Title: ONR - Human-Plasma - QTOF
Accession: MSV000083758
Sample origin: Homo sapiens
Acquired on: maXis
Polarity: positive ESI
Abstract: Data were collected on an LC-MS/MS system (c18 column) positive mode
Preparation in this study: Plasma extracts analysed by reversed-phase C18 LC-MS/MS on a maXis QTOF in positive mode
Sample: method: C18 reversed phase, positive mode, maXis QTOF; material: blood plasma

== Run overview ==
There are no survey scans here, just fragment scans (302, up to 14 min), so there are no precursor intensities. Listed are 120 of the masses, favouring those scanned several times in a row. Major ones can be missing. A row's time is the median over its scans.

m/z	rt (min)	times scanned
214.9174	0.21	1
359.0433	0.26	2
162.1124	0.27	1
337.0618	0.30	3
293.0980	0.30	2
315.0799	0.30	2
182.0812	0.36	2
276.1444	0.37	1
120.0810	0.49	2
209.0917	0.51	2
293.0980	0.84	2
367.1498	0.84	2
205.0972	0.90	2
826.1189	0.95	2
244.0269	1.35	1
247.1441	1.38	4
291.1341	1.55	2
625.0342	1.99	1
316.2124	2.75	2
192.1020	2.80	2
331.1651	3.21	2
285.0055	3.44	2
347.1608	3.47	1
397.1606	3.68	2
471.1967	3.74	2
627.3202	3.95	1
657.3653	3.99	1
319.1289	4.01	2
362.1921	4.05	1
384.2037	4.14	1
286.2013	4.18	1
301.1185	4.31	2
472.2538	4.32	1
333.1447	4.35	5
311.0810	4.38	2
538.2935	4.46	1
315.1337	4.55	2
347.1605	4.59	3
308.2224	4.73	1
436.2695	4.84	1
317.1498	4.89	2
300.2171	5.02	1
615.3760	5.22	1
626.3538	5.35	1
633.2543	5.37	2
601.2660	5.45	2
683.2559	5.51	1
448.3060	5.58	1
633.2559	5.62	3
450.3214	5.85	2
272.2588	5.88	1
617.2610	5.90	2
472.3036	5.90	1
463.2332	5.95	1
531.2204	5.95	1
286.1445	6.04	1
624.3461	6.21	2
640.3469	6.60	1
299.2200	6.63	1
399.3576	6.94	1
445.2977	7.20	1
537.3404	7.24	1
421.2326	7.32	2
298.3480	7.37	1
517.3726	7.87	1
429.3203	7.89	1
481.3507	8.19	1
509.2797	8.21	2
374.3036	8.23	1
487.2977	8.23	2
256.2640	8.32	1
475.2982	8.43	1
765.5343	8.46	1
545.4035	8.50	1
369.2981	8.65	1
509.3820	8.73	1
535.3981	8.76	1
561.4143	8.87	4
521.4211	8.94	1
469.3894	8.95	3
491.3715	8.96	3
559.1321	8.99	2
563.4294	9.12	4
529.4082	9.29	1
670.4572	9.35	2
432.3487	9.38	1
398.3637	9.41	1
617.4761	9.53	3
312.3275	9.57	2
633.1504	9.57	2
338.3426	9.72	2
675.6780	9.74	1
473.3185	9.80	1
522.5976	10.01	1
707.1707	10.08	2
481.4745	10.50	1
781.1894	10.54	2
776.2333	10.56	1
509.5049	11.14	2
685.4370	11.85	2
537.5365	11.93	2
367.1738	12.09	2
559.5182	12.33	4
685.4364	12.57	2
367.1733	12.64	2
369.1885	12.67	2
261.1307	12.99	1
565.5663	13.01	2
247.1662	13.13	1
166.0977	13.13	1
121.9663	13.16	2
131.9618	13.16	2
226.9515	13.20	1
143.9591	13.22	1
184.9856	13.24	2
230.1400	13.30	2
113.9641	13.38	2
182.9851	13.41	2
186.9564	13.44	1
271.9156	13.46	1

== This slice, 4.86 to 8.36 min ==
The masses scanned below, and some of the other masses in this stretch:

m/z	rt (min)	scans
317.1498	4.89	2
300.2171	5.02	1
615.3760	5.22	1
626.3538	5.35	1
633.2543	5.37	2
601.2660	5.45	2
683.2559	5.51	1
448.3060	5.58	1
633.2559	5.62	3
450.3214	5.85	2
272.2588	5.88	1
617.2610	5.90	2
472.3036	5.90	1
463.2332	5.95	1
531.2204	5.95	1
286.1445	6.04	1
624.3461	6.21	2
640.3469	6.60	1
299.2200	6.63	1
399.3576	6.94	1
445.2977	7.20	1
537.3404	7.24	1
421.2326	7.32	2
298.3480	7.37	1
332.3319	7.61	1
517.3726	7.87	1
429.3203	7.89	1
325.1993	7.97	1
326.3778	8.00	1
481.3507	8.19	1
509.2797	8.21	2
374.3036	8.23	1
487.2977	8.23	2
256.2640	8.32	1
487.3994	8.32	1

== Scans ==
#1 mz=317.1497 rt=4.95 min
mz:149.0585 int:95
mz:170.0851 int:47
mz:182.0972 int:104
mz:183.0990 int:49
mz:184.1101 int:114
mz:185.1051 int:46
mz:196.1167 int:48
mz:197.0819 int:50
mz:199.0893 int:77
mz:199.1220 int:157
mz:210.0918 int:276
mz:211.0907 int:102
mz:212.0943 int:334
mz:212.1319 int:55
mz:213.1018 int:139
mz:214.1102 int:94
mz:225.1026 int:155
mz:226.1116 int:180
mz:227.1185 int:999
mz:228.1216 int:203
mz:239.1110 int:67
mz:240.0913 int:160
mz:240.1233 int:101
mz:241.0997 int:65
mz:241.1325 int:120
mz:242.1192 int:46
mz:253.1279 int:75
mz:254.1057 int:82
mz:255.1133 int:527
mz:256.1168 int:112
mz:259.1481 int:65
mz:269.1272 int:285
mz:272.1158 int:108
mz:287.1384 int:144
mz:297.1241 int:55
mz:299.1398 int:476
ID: Likely formula C17H20N2O4 ([M+H]+, ion C17H21N2O4+). (p = 0.84).
Peak assignments:
- 182.0972: C13H12N+ loss of C4H9NO4
- 197.0819: C10H13O4+ loss of C7H8N2
- 210.0918: C14H12NO+ loss of C3H9NO3
- 212.0943: C13H12N2O+•
- 213.1018: C13H13N2O+ loss of C4H8O3
- 225.1026: C14H13N2O+ loss of C3H8O3
- 227.1185: C14H15N2O+ loss of C3H6O3
- 240.1233: C12H18NO4+ loss of C5H3N
- 255.1133: C15H15N2O2+ loss of C2H6O2
- 272.1158: C15H16N2O3+•
- 287.1384: C16H19N2O3+ loss of CH2O
- 299.1398: C17H19N2O3+ loss of H2O

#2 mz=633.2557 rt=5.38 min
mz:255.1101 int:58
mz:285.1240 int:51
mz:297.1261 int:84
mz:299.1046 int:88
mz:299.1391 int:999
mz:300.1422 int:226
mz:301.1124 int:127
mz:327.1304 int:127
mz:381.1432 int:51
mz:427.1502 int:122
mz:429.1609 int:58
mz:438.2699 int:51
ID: Ion formula probably C33H37N4O9+. This spectrum alone may not be enough to confirm it. (p = 0.60).
Peak assignments:
- 285.1240: C16H17N2O3+
- 299.1391: C17H19N2O3+
- 327.1304: C13H19N4O6+
- 427.1502: C22H23N2O7+
- 429.1609: C17H25N4O9+

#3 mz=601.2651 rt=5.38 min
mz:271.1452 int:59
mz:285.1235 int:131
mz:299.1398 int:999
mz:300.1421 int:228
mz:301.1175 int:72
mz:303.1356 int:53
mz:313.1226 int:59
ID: Likely formula C33H36N4O7 ([M+H]+, ion C33H37N4O7+). (p = 0.93). Class: Tetrapyrroles and derivatives.
Peak assignments:
- 271.1452: C16H19N2O2+
- 285.1235: C16H17N2O3+
- 299.1398: C17H19N2O3+
- 313.1226: C22H17O2+

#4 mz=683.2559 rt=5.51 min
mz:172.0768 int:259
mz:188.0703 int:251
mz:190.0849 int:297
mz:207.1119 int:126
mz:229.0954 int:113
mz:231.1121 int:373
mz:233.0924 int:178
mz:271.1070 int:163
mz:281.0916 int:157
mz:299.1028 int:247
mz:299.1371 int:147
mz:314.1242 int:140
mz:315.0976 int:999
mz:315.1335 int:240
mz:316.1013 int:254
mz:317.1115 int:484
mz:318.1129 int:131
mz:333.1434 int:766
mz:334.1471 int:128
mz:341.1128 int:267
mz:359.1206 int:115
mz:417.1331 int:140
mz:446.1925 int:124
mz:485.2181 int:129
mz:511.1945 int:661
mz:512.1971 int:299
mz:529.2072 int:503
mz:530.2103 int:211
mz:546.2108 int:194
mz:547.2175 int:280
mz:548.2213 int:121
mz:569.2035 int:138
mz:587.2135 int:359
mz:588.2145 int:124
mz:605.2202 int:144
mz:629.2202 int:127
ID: Ion formula probably C33H39N4O12+. (p = 0.50).
Peak assignments:
- 172.0768: C11H10NO+
- 188.0703: C11H10NO2+
- 190.0849: C9H10N4O+•
- 229.0954: C10H15NO5+•
- 231.1121: C13H15N2O2+
- 233.0924: C12H13N2O3+
- 271.1070: C15H15N2O3+
- 281.0916: C16H13N2O3+
- 299.1028: C16H15N2O4+
- 299.1371: C14H21NO6+•
- 314.1242: C14H20NO7+
- 315.0976: C16H15N2O5+
- 315.1335: C17H19N2O4+
- 317.1115: C13H19NO8+•
- 341.1128: C18H17N2O5+
- 359.1206: C13H19N4O8+
- 417.1331: C25H21O6+
- 446.1925: C22H28N3O7+
- 511.1945: C23H31N2O11+ loss of C10H8N2O
- 605.2202: C28H35N3O12+•
- 629.2202: C30H35N3O12+•

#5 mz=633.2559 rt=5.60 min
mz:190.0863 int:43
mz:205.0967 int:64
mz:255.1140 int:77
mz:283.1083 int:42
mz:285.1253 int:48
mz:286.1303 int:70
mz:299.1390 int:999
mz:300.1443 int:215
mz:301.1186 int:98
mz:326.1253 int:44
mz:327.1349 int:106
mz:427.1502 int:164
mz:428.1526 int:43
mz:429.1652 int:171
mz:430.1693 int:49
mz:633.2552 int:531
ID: Ion formula probably C33H37N4O9+. (p = 0.66).
Peak assignments:
- 190.0863: C11H12NO2+
- 205.0967: C11H13N2O2+
- 255.1140: C15H15N2O2+
- 283.1083: C16H15N2O3+
- 299.1390: C17H19N2O3+
- 301.1186: C16H17N2O4+
- 327.1349: C18H19N2O4+
- 427.1502: C22H23N2O7+
- 429.1652: C22H25N2O7+
- 633.2552: C33H37N4O9+ (precursor)

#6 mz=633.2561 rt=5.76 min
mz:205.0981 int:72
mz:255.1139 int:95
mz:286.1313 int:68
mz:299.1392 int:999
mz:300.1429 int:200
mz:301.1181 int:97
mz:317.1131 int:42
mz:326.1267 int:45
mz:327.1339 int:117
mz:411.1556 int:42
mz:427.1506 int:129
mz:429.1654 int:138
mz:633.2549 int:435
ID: Ion formula probably C33H37N4O9+. (p = 0.66).
Peak assignments:
- 205.0981: C11H13N2O2+
- 255.1139: C15H15N2O2+
- 299.1392: C17H19N2O3+
- 301.1181: C16H17N2O4+
- 317.1131: C16H17N2O5+
- 327.1339: C18H19N2O4+
- 411.1556: C22H23N2O6+
- 427.1506: C22H23N2O7+
- 429.1654: C22H25N2O7+
- 633.2549: C33H37N4O9+ (precursor)

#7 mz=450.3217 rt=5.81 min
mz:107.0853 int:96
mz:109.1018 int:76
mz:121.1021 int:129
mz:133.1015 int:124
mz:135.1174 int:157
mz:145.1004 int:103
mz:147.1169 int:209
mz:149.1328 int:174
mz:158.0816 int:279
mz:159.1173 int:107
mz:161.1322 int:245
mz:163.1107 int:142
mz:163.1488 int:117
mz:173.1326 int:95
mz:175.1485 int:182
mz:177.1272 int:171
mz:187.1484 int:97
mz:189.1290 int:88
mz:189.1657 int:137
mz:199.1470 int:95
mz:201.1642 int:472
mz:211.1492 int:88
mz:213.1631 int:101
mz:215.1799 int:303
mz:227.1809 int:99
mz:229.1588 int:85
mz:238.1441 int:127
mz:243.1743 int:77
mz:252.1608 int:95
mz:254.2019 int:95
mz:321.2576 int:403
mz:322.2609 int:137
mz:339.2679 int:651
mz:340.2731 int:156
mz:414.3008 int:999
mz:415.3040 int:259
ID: [M+H]+, C26H43NO5, CC(CCC(=O)NCC(=O)O)C1CCC2C3C(O)CC4CC(O)CCC4(C)C3CCC12C, Glycoursodeoxycholic acid [level 2] Ambiguous: glycodeoxycholic acid (CC(CCC(=O)NCC(=O)O)C1CCC2C3CCC4CC(O)CCC4(C)C3CC(O)C12C) fits too. Compound class: Lipids and lipid-like molecules / Steroids and steroid derivatives.
Peak assignments:
- 107.0853: C8H11+
- 109.1018: C8H13+
- 121.1021: C9H13+
- 133.1015: C10H13+
- 135.1174: C10H15+
- 145.1004: C11H13+
- 147.1169: C11H15+
- 149.1328: C11H17+
- 158.0816: C7H12NO3+
- 159.1173: C12H15+
- 161.1322: C12H17+
- 163.1488: C12H19+
- 173.1326: C13H17+
- 175.1485: C13H19+
- 177.1272: C12H17O+
- 187.1484: C14H19+
- 201.1642: C15H21+
- 211.1492: C16H19+
- 213.1631: C16H21+
- 215.1799: C16H23+
- 229.1588: C16H21O+
- 238.1441: C13H20NO3+
- 321.2576: C24H33+
- 339.2679: C24H35O+
- 414.3008: C26H40NO3+ loss of 2 H2O

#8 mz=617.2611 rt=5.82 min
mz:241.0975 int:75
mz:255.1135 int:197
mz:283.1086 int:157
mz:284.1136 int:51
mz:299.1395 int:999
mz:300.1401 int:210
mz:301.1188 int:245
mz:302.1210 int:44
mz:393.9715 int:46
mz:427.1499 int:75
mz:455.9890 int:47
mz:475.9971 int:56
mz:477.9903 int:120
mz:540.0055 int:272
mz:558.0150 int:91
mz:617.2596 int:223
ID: Likely formula C33H36N4O8 ([M+H]+, ion C33H37N4O8+). (p = 0.89). Class: Tetrapyrroles and derivatives.
Peak assignments:
- 241.0975: C14H13N2O2+
- 255.1135: C15H15N2O2+
- 283.1086: C16H15N2O3+
- 299.1395: C17H19N2O3+
- 301.1188: C16H17N2O4+
- 427.1499: C22H23N2O7+ loss of C11H14N2O
- 617.2596: C33H37N4O8+ (precursor)

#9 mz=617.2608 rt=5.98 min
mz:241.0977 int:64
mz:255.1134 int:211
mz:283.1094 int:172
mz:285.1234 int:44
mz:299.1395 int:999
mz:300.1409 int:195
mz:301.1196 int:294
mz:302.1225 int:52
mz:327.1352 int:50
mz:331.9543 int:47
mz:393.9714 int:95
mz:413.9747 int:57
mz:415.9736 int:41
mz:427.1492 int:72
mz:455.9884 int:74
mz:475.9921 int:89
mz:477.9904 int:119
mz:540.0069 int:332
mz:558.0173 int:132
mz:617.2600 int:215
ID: Likely formula C33H36N4O8 ([M+H]+, ion C33H37N4O8+). (p = 0.90). Class: Tetrapyrroles and derivatives.
Peak assignments:
- 241.0977: C14H13N2O2+
- 255.1134: C15H15N2O2+
- 285.1234: C16H17N2O3+
- 299.1395: C17H19N2O3+
- 301.1196: C16H17N2O4+
- 327.1352: C18H19N2O4+
- 427.1492: C22H23N2O7+ loss of C11H14N2O
- 617.2600: C33H37N4O8+ (precursor)

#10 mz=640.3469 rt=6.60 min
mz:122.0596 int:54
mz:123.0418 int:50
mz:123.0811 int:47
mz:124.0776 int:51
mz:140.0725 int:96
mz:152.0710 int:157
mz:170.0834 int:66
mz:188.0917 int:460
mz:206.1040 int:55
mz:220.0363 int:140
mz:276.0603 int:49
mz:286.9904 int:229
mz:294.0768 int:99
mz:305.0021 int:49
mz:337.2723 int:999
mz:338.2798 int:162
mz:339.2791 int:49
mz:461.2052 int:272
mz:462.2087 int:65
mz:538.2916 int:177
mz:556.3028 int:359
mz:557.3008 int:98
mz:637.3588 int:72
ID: Likely formula C29H54NO12P ([M+H]+, ion C29H55NO12P+).

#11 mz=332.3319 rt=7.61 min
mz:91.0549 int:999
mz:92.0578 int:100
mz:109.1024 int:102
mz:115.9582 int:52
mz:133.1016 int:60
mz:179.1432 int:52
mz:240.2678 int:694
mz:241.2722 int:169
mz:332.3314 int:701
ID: Benzyl-dimethyl-tetradecylammonium, CCCCCCCCCCCCCC[N+](C)(C)Cc1ccccc1 or a close isomer (C23H42N, [M]+).

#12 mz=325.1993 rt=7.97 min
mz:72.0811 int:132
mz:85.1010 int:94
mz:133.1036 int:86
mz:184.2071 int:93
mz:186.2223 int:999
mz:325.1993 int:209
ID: Small ions: 85.1010 C6H13+, 72.0811 C4H10N+.

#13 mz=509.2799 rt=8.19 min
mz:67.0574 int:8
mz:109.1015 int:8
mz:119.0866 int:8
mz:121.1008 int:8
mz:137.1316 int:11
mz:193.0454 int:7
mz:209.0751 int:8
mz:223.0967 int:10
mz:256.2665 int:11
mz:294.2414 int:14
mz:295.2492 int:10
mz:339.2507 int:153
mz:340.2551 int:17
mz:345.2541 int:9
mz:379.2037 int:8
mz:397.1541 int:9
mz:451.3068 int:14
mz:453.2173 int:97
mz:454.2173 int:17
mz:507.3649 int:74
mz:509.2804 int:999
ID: Ion formula probably C29H43NaO4P+. This ion alone may not settle the call.

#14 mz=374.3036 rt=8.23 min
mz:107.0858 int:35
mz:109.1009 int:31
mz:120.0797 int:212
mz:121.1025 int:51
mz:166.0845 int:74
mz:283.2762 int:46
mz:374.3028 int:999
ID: Small ions: 109.1009 C8H13+, 107.0858 C8H11+.

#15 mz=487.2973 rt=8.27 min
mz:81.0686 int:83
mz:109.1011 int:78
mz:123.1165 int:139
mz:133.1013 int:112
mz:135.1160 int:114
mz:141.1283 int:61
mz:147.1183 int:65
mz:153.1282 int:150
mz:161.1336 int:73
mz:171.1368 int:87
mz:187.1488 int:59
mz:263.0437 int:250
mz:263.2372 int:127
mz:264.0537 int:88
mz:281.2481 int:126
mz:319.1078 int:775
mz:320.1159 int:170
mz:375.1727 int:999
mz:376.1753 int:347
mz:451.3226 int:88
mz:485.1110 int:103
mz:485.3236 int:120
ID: [M+H]+ of C29H43O4P; best candidate, uncertain: CC(C)(C)c1cc2c(c(C(C)(C)C)c1)OP(=O)(O)Oc1c(cc(C(C)(C)C)cc1C(C)(C)C)C2.

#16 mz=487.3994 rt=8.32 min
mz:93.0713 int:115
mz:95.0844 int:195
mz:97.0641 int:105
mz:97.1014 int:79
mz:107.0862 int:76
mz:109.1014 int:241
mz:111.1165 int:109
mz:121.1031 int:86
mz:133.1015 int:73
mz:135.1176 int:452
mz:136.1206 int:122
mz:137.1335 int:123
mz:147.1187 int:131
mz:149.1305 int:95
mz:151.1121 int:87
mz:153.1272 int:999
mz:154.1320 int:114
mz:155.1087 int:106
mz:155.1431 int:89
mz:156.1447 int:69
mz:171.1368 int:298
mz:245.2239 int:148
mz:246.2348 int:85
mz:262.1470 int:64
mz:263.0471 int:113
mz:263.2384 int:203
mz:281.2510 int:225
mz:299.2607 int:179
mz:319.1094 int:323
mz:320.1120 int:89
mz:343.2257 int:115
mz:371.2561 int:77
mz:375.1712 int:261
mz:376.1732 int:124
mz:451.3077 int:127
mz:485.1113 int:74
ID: Ion formula probably C28H55O6+.

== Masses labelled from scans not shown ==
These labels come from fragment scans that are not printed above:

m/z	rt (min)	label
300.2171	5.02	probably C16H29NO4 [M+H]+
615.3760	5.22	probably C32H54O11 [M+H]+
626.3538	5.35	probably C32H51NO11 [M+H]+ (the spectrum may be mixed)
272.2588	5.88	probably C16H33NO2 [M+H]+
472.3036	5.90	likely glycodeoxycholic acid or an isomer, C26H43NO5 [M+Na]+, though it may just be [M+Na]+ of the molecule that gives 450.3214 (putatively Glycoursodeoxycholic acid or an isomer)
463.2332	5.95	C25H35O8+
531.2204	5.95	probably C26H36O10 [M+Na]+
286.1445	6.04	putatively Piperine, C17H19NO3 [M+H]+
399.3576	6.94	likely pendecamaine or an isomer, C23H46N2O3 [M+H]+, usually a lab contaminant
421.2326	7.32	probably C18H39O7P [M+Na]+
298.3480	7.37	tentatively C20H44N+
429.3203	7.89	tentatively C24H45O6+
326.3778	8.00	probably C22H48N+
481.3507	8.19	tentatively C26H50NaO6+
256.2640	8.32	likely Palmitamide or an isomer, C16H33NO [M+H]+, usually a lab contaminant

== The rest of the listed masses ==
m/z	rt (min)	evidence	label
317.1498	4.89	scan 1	probably C17H20N2O4 [M+H]+
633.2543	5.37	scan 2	tentatively C33H37N4O9+
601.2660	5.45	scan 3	probably C33H36N4O7 [M+H]+
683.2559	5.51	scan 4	tentatively C33H39N4O12+
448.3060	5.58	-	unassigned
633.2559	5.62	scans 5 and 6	tentatively C33H37N4O9+
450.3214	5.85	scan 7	putatively Glycoursodeoxycholic acid or an isomer, C26H43NO5 [M+H]+
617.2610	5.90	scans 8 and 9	probably C33H36N4O8 [M+H]+
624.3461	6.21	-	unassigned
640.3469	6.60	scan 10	probably C29H54NO12P [M+H]+
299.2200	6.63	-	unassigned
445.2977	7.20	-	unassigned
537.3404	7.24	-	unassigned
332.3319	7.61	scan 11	likely Benzyl-dimethyl-tetradecylammonium or an isomer, C23H42N [M]+, usually a lab contaminant
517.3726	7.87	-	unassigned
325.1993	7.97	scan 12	unassigned
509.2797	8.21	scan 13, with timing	probably [M+Na]+ of the molecule that gives 487.2977 (C29H43O4P), usually a lab contaminant
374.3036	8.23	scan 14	unassigned
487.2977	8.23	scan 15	tentatively CC(C)(C)c1cc2c(c(C(C)(C)C)c1)OP(=O)(O)Oc1c(cc(C(C)(C)C)cc1C(C)(C)C)C2, C29H43O4P [M+H]+, usually a lab contaminant
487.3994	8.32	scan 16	tentatively C28H55O6+

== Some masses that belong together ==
- At 8.23 min, 2 masses probably come from one molecule, tentatively CC(C)(C)c1cc2c(c(C(C)(C)C)c1)OP(=O)(O)Oc1c(cc(C(C)(C)C)cc1C(C)(C)C)C2 (C29H43O4P), usually a lab contaminant: 487.2977 [M+H]+ and 509.2797 [M+Na]+.